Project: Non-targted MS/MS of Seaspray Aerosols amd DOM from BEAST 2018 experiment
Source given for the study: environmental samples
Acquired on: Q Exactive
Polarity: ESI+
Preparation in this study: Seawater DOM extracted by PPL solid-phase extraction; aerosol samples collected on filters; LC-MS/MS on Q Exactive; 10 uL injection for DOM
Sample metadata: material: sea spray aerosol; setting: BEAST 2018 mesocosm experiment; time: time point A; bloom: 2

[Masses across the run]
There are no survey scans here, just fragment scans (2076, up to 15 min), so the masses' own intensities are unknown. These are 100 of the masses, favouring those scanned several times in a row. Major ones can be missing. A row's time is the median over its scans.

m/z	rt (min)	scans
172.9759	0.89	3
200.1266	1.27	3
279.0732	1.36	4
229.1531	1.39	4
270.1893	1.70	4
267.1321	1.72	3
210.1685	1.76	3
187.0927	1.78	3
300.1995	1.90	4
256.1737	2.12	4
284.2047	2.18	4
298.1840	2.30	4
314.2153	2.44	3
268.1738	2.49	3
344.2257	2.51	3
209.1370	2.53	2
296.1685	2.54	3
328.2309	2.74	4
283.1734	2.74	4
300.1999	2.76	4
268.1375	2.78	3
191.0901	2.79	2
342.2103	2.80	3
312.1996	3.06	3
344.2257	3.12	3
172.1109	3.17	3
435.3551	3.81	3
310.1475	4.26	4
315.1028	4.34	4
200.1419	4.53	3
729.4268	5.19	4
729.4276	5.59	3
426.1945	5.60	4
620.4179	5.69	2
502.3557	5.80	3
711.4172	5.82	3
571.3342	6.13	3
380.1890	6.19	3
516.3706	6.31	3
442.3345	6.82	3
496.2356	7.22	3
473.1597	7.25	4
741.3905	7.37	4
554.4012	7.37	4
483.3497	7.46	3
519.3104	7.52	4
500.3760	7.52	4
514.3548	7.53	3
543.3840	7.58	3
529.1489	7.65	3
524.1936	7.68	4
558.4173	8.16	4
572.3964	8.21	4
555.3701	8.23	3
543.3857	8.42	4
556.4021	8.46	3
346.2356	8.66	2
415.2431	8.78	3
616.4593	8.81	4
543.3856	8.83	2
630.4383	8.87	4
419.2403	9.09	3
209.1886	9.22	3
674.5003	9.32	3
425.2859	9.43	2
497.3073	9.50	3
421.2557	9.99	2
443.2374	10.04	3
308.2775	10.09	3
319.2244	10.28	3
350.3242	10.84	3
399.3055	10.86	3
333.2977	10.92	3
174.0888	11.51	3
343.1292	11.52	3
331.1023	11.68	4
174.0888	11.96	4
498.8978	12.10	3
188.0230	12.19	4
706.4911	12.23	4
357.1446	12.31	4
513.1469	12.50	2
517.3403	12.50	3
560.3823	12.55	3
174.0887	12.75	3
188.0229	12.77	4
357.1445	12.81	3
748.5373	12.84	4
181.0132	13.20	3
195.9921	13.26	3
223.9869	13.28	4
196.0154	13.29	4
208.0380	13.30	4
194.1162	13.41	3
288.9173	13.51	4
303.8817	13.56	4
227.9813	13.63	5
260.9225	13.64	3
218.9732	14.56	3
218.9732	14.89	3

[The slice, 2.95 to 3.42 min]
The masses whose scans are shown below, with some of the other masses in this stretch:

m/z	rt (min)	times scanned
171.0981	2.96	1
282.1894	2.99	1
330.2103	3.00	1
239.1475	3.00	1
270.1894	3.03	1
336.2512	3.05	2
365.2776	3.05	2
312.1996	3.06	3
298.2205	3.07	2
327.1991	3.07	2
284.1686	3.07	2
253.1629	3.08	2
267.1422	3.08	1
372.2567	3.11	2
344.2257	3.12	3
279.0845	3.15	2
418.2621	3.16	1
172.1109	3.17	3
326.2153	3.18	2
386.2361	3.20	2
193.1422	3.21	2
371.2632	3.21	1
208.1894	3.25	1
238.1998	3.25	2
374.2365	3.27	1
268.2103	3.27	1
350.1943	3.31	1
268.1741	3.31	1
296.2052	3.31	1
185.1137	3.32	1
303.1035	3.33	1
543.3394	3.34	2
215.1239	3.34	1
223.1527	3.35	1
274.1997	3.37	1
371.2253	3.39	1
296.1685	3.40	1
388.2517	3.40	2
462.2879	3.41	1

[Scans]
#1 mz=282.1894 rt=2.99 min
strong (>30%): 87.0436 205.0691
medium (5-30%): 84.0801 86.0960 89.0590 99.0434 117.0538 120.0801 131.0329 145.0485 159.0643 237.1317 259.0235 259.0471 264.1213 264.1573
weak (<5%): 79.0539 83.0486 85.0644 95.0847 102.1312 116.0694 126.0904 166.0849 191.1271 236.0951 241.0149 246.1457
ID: C12H28NO6+; most likely C12H24O6 as [M+NH4]+. No structure assigned. Estimated probability 0.75.
Peak assignments:
  79.0539 C6H7+
  87.0436 C4H7O2+
  89.0590 C4H9O2+ (loss of C8H19NO4)
  95.0847 C7H11+
  99.0434 C5H7O2+
  117.0538 C5H9O3+
  131.0329 C5H7O4+
  145.0485 C6H9O4+
  191.1271 C9H19O4+ (loss of C3H9NO2)
  237.1317 C10H21O6+ (loss of C2H7N)

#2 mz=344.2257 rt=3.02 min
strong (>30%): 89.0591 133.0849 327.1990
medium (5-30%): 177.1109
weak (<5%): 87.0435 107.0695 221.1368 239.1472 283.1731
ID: Best structure, with high confidence: heptaethylene glycol, OCCOCCOCCOCCOCCOCCOCCO (C14H30O8, [M+NH4]+). Estimated probability 0.96. Likely class: Organooxygen compounds.
Peak assignments:
  89.0591 C4H9O2+ from *CCOCCO
  133.0849 C6H13O3+ from *CCOCCOCCO
  177.1109 C8H17O4+ from *CCOCCOCCOCCO
  327.1990 C14H31O8+ (loss of NH3)
Ranked candidates for C14H30O8 [M+NH4]+:
  heptaethylene glycol, OCCOCCOCCOCCOCCOCCOCCO (0.96)
  none of these (0.04)

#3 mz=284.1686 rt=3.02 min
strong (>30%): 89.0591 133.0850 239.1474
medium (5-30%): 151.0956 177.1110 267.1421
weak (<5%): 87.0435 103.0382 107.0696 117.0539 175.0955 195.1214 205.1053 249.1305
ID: C11H26NO7+; most likely C11H22O7 as [M+NH4]+. No structure assigned. Estimated probability 0.99.
Peak assignments:
  89.0591 C4H9O2+ (loss of C7H17NO5)
  133.0850 C6H13O3+ (loss of C5H13NO4)
  151.0956 C6H15O4+ (loss of C5H11NO3)
  177.1110 C8H17O4+ (loss of C3H9NO3)
  195.1214 C8H19O5+ (loss of C3H7NO2)
  239.1474 C10H23O6+ (loss of CH3NO)
  267.1421 C11H23O7+ (loss of NH3)
Ranked candidates for C11H22O7 [M+NH4]+:
  O=COCCOCCOCCOCCOCCO (in silico) (0.21)
  none of these (0.79)

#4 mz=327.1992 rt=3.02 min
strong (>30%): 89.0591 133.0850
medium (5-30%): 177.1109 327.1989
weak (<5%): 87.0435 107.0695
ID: Comes out with scan 2, and the two masses fit one molecule, C14H30O8, as [M+NH4]+ there and [M+H]+ here. The ion is then C14H31O8+.
Peak assignments:
  89.0591 C4H9O2+
  133.0850 C6H13O3+ (loss of C8H18O5)
  177.1109 C8H17O4+ (loss of C6H14O4)
  327.1989 C14H31O8+ (precursor)

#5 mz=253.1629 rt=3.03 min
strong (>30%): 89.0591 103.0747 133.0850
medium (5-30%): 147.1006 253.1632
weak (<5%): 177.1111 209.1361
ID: Composition C11H25O6+; not identified further. Estimated probability 1.00. Likely class: Organooxygen compounds.
Peak assignments:
  89.0591 C4H9O2+ (loss of C7H16O4)
  103.0747 C5H11O2+ (loss of C6H14O4)
  133.0850 C6H13O3+ (loss of C5H12O3)
  147.1006 C7H15O3+ (loss of C4H10O3)
  177.1111 C8H17O4+ (loss of C3H8O2)
  253.1632 C11H25O6+ (precursor)

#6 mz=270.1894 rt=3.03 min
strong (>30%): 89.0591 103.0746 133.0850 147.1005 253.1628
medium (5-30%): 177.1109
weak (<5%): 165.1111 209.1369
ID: Best structure, with high confidence: 2,5,8,11,14-Pentaoxahexadecan-16-ol, COCCOCCOCCOCCOCCO (C11H24O6, [M+NH4]+). Estimated probability 0.95. Likely class: Organooxygen compounds.
Peak assignments:
  89.0591 C4H9O2+
  103.0746 C5H11O2+ from *CCOCCOC
  133.0850 C6H13O3+
  147.1005 C7H15O3+ from *CCOCCOCCOC
  177.1109 C8H17O4+
  253.1628 C11H25O6+ (loss of NH3)
Ranked candidates for C11H24O6 [M+NH4]+:
  2,5,8,11,14-Pentaoxahexadecan-16-ol, COCCOCCOCCOCCOCCO (0.95)
  none of these (0.05)

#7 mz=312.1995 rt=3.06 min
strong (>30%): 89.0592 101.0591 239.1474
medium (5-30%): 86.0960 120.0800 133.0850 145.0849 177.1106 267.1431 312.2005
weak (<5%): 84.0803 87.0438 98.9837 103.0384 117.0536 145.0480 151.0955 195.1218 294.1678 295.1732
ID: C13H30NO7+; most likely C13H26O7 as [M+NH4]+. No structure assigned. Estimated probability 0.99.
Peak assignments:
  87.0438 C4H7O2+
  89.0592 C4H9O2+
  101.0591 C5H9O2+
  133.0850 C6H13O3+ (loss of C7H17NO4)
  145.0849 C7H13O3+
  177.1106 C8H17O4+ (loss of C5H13NO3)
  239.1474 C10H23O6+ (loss of C3H7NO)
  312.2005 C13H30NO7+ (precursor)
Ranked candidates for C13H26O7 [M+NH4]+:
  CC(=O)COCCOCCOCCOCCOCCO (0.10)
  OCCOCCOCCOCCOCCOCC1CO1 (0.09)
  O=CCCOCCOCCOCCOCCOCCO (in silico) (0.07)
  CCOC(=O)CCOCCOCCOCCOCCO (0.06)
  none of these (0.68)

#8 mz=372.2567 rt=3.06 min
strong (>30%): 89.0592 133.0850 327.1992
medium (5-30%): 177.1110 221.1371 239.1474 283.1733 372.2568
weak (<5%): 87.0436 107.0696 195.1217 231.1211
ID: C16H38NO8+; most likely C16H34O8 as [M+NH4]+. No structure assigned. Estimated probability 0.95. Likely class: Organooxygen compounds.
Peak assignments:
  89.0592 C4H9O2+
  133.0850 C6H13O3+
  177.1110 C8H17O4+
  239.1474 C10H23O6+ (loss of C6H15NO2)
  283.1733 C12H27O7+ (loss of C4H11NO)
  327.1992 C14H31O8+ (loss of C2H7N)
  372.2568 C16H38NO8+ (precursor)
Ranked candidates for C16H34O8 [M+NH4]+:
  CCOCCOCCOCCOCCOCCOCCOCCO (0.20)
  none of these (0.80)

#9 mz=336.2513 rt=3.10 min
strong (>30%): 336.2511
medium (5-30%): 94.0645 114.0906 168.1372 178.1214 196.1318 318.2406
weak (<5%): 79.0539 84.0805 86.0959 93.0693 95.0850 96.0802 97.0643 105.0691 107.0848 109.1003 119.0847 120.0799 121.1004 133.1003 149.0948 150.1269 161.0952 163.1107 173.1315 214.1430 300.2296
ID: Composition C20H34NO3+; not identified further. Estimated probability 1.00.
Peak assignments:
  79.0539 C6H7+
  84.0805 C5H10N+
  86.0959 C5H12N+
  93.0693 C7H9+
  94.0645 C6H8N+
  95.0850 C7H11+
  96.0802 C6H10N+
  97.0643 C6H9O+
  105.0691 C8H9+
  107.0848 C8H11+
  109.1003 C8H13+
  114.0906 C6H12NO+
  119.0847 C9H11+
  120.0799 C8H10N+
  121.1004 C9H13+
  133.1003 C10H13+
  149.0948 C10H13O+ (loss of C10H21NO2)
  150.1269 C10H16N+ (loss of C10H18O3)
  161.0952 C11H13O+ (loss of C9H21NO2)
  163.1107 C11H15O+ (loss of C9H19NO2)
  168.1372 C10H18NO+ (loss of C10H16O2)
  173.1315 C13H17+ (loss of C7H17NO3)
  178.1214 C11H16NO+ (loss of C9H18O2)
  196.1318 C11H18NO2+ (loss of C9H16O)
  214.1430 C11H20NO3+ (loss of C9H14)
  300.2296 C20H30NO+ (loss of 2 H2O)
  318.2406 C20H32NO2+ (loss of H2O)
  336.2511 C20H34NO3+ (precursor)

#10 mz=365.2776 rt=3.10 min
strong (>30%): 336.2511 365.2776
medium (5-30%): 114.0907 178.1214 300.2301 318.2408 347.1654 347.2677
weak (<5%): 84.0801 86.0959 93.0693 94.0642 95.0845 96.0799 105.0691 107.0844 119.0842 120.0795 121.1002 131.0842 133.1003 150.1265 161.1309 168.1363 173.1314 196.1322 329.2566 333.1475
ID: C21H37N2O3+; most likely C21H36N2O3 as [M+H]+. No structure assigned. Estimated probability 0.87.
Peak assignments:
  84.0801 C5H10N+
  86.0959 C5H12N+
  93.0693 C7H9+
  96.0799 C6H10N+
  114.0907 C6H12NO+
  121.1002 C9H13+
  133.1003 C10H13+
  168.1363 C10H18NO+ (loss of C11H19NO2)
  173.1314 C13H17+ (loss of C8H20N2O3)
  178.1214 C11H16NO+ (loss of C10H21NO2)
  196.1322 C11H18NO2+ (loss of C10H19NO)
  300.2301 C20H30NO+
  318.2408 C20H32NO2+ (loss of CH5NO)
  329.2566 C21H33N2O+ (loss of 2 H2O)
  336.2511 C20H34NO3+ (loss of CH3N)
  347.2677 C21H35N2O2+ (loss of H2O)
  365.2776 C21H37N2O3+ (precursor)

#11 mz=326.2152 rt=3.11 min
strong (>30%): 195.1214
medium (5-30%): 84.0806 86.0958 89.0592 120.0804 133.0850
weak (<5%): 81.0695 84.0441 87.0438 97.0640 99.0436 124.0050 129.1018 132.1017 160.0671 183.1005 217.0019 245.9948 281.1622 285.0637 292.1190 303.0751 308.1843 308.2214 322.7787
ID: Composition C14H32NO7+; not identified further. This ion alone may not settle the call. Estimated probability 0.96.
Peak assignments:
  84.0806 C5H10N+
  86.0958 C5H12N+
  89.0592 C4H9O2+
  120.0804 C8H10N+
  133.0850 C6H13O3+ (loss of C8H19NO4)
  195.1214 C8H19O5+ (loss of C6H13NO2)

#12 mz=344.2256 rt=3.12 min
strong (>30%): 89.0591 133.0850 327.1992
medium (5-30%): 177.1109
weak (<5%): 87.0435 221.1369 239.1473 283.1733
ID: Best structure, with high confidence: heptaethylene glycol, OCCOCCOCCOCCOCCOCCOCCO (C14H30O8, [M+NH4]+). Estimated probability 0.96. Likely class: Organooxygen compounds.
Peak assignments:
  89.0591 C4H9O2+ from *CCOCCO
  133.0850 C6H13O3+ from *CCOCCOCCO
  177.1109 C8H17O4+ from *CCOCCOCCOCCO
  327.1992 C14H31O8+ (loss of NH3)
Ranked candidates for C14H30O8 [M+NH4]+:
  heptaethylene glycol, OCCOCCOCCOCCOCCOCCOCCO (0.96)
  none of these (0.04)

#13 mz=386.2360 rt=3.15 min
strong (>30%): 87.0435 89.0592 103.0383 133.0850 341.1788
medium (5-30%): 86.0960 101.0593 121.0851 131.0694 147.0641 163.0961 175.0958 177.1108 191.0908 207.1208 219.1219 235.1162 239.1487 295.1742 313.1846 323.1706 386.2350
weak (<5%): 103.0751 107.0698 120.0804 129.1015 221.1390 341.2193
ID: C16H36NO9+; most likely C16H32O9 as [M+NH4]+. No structure assigned. Estimated probability 0.96.
Peak assignments:
  87.0435 C4H7O2+
  89.0592 C4H9O2+
  101.0593 C5H9O2+
  103.0383 C4H7O3+
  103.0751 C5H11O2+
  107.0698 C4H11O3+
  121.0851 C5H13O3+
  131.0694 C6H11O3+
  133.0850 C6H13O3+
  147.0641 C6H11O4+
  163.0961 C7H15O4+
  175.0958 C8H15O4+
  177.1108 C8H17O4+
  191.0908 C8H15O5+
  207.1208 C9H19O5+ (loss of C7H17NO4)
  313.1846 C13H29O8+ (loss of C3H7NO)
  341.1788 C14H29O9+ (loss of C2H7N)
  386.2350 C16H36NO9+ (precursor)
Ranked candidates for C16H32O9 [M+NH4]+:
  CCOC(=O)COCCOCCOCCOCCOCCOCCO (0.14)
  none of these (0.86)

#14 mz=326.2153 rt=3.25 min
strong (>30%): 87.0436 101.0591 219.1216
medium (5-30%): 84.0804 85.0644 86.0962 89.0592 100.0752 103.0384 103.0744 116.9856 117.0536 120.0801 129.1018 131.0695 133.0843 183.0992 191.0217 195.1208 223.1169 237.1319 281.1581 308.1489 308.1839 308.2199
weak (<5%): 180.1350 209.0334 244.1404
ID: Composition C14H32NO7+; not identified further. Estimated probability 0.97.
Peak assignments:
  85.0644 C5H9O+
  87.0436 C4H7O2+
  89.0592 C4H9O2+
  101.0591 C5H9O2+
  103.0384 C4H7O3+
  103.0744 C5H11O2+
  117.0536 C5H9O3+
  131.0695 C6H11O3+
  133.0843 C6H13O3+ (loss of C8H19NO4)
  195.1208 C8H19O5+ (loss of C6H13NO2)
  223.1169 C9H19O6+ (loss of C5H13NO)
  237.1319 C10H21O6+ (loss of C4H11NO)
  281.1581 C12H25O7+ (loss of C2H7N)

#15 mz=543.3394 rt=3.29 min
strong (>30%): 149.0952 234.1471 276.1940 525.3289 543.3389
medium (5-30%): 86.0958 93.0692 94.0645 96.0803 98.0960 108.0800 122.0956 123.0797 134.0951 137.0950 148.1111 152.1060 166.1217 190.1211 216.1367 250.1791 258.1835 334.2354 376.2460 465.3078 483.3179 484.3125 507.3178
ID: Composition C31H47N2O6+; not identified further. Estimated probability 0.99.
Peak assignments:
  86.0958 C5H12N+
  93.0692 C7H9+
  94.0645 C6H8N+
  96.0803 C6H10N+
  98.0960 C6H12N+
  108.0800 C7H10N+
  122.0956 C8H12N+
  123.0797 C8H11O+
  134.0951 C9H12N+
  137.0950 C9H13O+
  148.1111 C10H14N+
  149.0952 C10H13O+
  152.1060 C9H14NO+
  166.1217 C10H16NO+
  190.1211 C12H16NO+
  216.1367 C14H18NO+
  234.1471 C14H20NO2+
  250.1791 C15H24NO2+
  258.1835 C17H24NO+
  276.1940 C17H26NO2+
  334.2354 C20H32NO3+
  376.2460 C22H34NO4+ (loss of C9H13NO2)
  465.3078 C29H41N2O3+ (loss of C2H6O3)
  483.3179 C29H43N2O4+ (loss of C2H4O2)
  507.3178 C31H43N2O4+ (loss of 2 H2O)
  525.3289 C31H45N2O5+ (loss of H2O)
  543.3389 C31H47N2O6+ (precursor)

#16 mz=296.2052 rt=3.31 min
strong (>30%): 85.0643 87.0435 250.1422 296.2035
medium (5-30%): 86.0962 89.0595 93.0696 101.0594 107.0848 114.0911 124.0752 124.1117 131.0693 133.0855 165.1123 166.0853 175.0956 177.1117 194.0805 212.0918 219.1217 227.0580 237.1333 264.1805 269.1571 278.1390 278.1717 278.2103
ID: By mass alone: 165.1123 C8H13N4+, 124.0752 C7H10NO+, 107.0848 C8H11+, 93.0696 C7H9+, 89.0595 C4H9O2+, 87.0435 C4H7O2+, 86.0962 C5H12N+, 85.0643 C5H9O+. Often a marker: 89.0595 (polyethylene glycol unit); isomers are possible. Formula: undetermined. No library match.

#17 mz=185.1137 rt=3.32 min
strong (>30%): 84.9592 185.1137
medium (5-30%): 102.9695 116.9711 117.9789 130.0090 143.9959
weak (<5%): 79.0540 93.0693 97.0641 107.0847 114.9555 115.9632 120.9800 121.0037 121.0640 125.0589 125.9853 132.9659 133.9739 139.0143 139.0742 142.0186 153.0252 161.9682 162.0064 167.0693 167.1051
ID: Formula: undetermined. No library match.

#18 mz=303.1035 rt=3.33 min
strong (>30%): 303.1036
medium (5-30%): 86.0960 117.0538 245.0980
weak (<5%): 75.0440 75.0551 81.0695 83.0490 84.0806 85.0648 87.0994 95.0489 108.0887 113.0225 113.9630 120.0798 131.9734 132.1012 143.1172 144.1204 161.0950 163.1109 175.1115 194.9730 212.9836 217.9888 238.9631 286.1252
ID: By mass alone: 163.1109 C11H15O+, 120.0798 C8H10N+, 117.0538 C5H9O3+, 113.0225 C5H5O3+, 95.0489 C6H7O+, 86.0960 C5H12N+, 84.0806 C5H10N+, 83.0490 C5H7O+, 81.0695 C6H9+, 75.0551 C2H7N2O+, 75.0440 C3H7O2+. Often a marker: 86.0960 (leucine or isoleucine immonium); isomers are possible. Formula: undetermined. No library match.

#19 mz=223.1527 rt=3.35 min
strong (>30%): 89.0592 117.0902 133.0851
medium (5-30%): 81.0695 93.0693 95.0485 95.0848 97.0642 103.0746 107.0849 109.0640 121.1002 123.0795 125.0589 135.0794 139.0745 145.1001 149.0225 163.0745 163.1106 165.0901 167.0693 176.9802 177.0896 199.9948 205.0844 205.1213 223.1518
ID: Tentatively 3,6,9,12-Tetraoxatetradecan-1-ol, CCOCCOCCOCCOCCO (C10H22O5, [M+H]+). Estimated probability 0.54. Likely class: Organooxygen compounds.
Peak assignments:
  81.0695 C6H9+
  89.0592 C4H9O2+ (loss of C6H14O3)
  93.0693 C7H9+
  95.0485 C6H7O+
  95.0848 C7H11+
  97.0642 C6H9O+
  103.0746 C5H11O2+ (loss of C5H12O3)
  107.0849 C8H11+
  109.0640 C7H9O+
  117.0902 C6H13O2+ (loss of C4H10O3)
  121.1002 C9H13+
  123.0795 C8H11O+
  125.0589 C7H9O2+
  133.0851 C6H13O3+ (loss of C4H10O2)
  135.0794 C9H11O+
  139.0745 C8H11O2+
  223.1518 C10H23O5+ (precursor)
Ranked candidates for C10H22O5 [M+H]+:
  3,6,9,12-Tetraoxatetradecan-1-ol, CCOCCOCCOCCOCCO (0.54)
  none of these (0.46)

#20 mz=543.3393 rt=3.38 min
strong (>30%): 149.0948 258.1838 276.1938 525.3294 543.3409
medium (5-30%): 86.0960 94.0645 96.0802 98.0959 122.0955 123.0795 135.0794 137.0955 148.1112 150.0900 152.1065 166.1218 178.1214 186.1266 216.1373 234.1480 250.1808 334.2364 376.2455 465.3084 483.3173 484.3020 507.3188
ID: Composition C31H47N2O6+; not identified further. Estimated probability 0.99.
Peak assignments:
  86.0960 C5H12N+
  94.0645 C6H8N+
  96.0802 C6H10N+
  98.0959 C6H12N+
  122.0955 C8H12N+
  123.0795 C8H11O+
  135.0794 C9H11O+
  137.0955 C9H13O+
  148.1112 C10H14N+
  149.0948 C10H13O+
  150.0900 C9H12NO+
  152.1065 C9H14NO+
  166.1218 C10H16NO+
  178.1214 C11H16NO+
  186.1266 C13H16N+
  216.1373 C14H18NO+
  234.1480 C14H20NO2+
  258.1838 C17H24NO+
  276.1938 C17H26NO2+
  334.2364 C20H32NO3+
  376.2455 C22H34NO4+ (loss of C9H13NO2)
  465.3084 C29H41N2O3+ (loss of C2H6O3)
  483.3173 C29H43N2O4+ (loss of C2H4O2)
  484.3020 C29H42NO5+ (loss of C2H5NO)
  507.3188 C31H43N2O4+ (loss of 2 H2O)
  525.3294 C31H45N2O5+ (loss of H2O)
  543.3409 C31H47N2O6+ (precursor)

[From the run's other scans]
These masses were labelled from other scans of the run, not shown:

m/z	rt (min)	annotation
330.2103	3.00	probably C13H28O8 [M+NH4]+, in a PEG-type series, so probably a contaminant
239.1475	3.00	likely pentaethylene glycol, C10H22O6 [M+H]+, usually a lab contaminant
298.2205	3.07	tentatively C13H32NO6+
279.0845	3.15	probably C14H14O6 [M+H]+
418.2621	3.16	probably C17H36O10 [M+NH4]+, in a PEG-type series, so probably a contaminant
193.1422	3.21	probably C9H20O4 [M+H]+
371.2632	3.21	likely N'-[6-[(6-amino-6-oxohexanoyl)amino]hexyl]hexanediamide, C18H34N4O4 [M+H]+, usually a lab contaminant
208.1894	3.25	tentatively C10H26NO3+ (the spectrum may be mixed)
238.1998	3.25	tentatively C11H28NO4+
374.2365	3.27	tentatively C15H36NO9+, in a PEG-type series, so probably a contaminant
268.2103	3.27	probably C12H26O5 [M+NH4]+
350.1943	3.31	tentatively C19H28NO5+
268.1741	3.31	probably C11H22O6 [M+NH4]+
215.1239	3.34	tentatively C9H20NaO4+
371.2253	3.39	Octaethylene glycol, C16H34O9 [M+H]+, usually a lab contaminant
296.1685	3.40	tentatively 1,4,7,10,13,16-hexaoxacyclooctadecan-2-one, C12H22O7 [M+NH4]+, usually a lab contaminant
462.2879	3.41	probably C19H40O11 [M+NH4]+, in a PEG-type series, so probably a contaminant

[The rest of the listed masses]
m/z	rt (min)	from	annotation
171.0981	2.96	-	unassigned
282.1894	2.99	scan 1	probably C12H24O6 [M+NH4]+
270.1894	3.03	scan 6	2,5,8,11,14-Pentaoxahexadecan-16-ol, C11H24O6 [M+NH4]+, usually a lab contaminant
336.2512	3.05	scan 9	C20H34NO3+
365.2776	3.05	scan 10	probably C21H36N2O3 [M+H]+
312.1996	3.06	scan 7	probably C13H26O7 [M+NH4]+
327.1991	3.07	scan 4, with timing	probably [M+H]+ of the molecule that gives 344.2257 (heptaethylene glycol), usually a lab contaminant
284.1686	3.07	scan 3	probably C11H22O7 [M+NH4]+
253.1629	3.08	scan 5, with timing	probably [M+H]+ of the molecule that gives 270.1894 (2,5,8,11,14-Pentaoxahexadecan-16-ol), usually a lab contaminant
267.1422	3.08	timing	probably [M+H]+ of the molecule that gives 284.1686 (C11H22O7)
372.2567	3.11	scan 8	probably C16H34O8 [M+NH4]+, in a PEG-type series, so probably a contaminant
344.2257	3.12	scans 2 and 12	heptaethylene glycol, C14H30O8 [M+NH4]+, usually a lab contaminant
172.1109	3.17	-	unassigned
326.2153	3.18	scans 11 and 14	probably C14H32NO7+
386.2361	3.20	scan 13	probably C16H32O9 [M+NH4]+, in a PEG-type series, so probably a contaminant
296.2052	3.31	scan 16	unassigned
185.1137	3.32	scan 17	unassigned
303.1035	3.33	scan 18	unassigned
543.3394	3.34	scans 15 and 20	C31H47N2O6+
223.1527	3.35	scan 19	tentatively 3,6,9,12-Tetraoxatetradecan-1-ol, C10H22O5 [M+H]+, usually a lab contaminant
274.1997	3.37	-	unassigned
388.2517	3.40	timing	probably [M+NH4]+ of the molecule that gives 371.2253 (Octaethylene glycol), usually a lab contaminant

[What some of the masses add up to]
- At 3.03 min, 2 masses probably come from one molecule, 2,5,8,11,14-Pentaoxahexadecan-16-ol (C11H24O6), usually a lab contaminant: 270.1894 [M+NH4]+ and 253.1629 [M+H]+.
- At 3.07 min, 2 masses probably come from one molecule, C11H22O7: 284.1686 [M+NH4]+ and 267.1422 [M+H]+.
- At 3.12 min, 2 masses probably come from one molecule, heptaethylene glycol (C14H30O8), usually a lab contaminant: 344.2257 [M+NH4]+ and 327.1991 [M+H]+.
- At 3.39 min, 2 masses probably come from one molecule, Octaethylene glycol (C16H34O9), usually a lab contaminant: 371.2253 [M+H]+ and 388.2517 [M+NH4]+.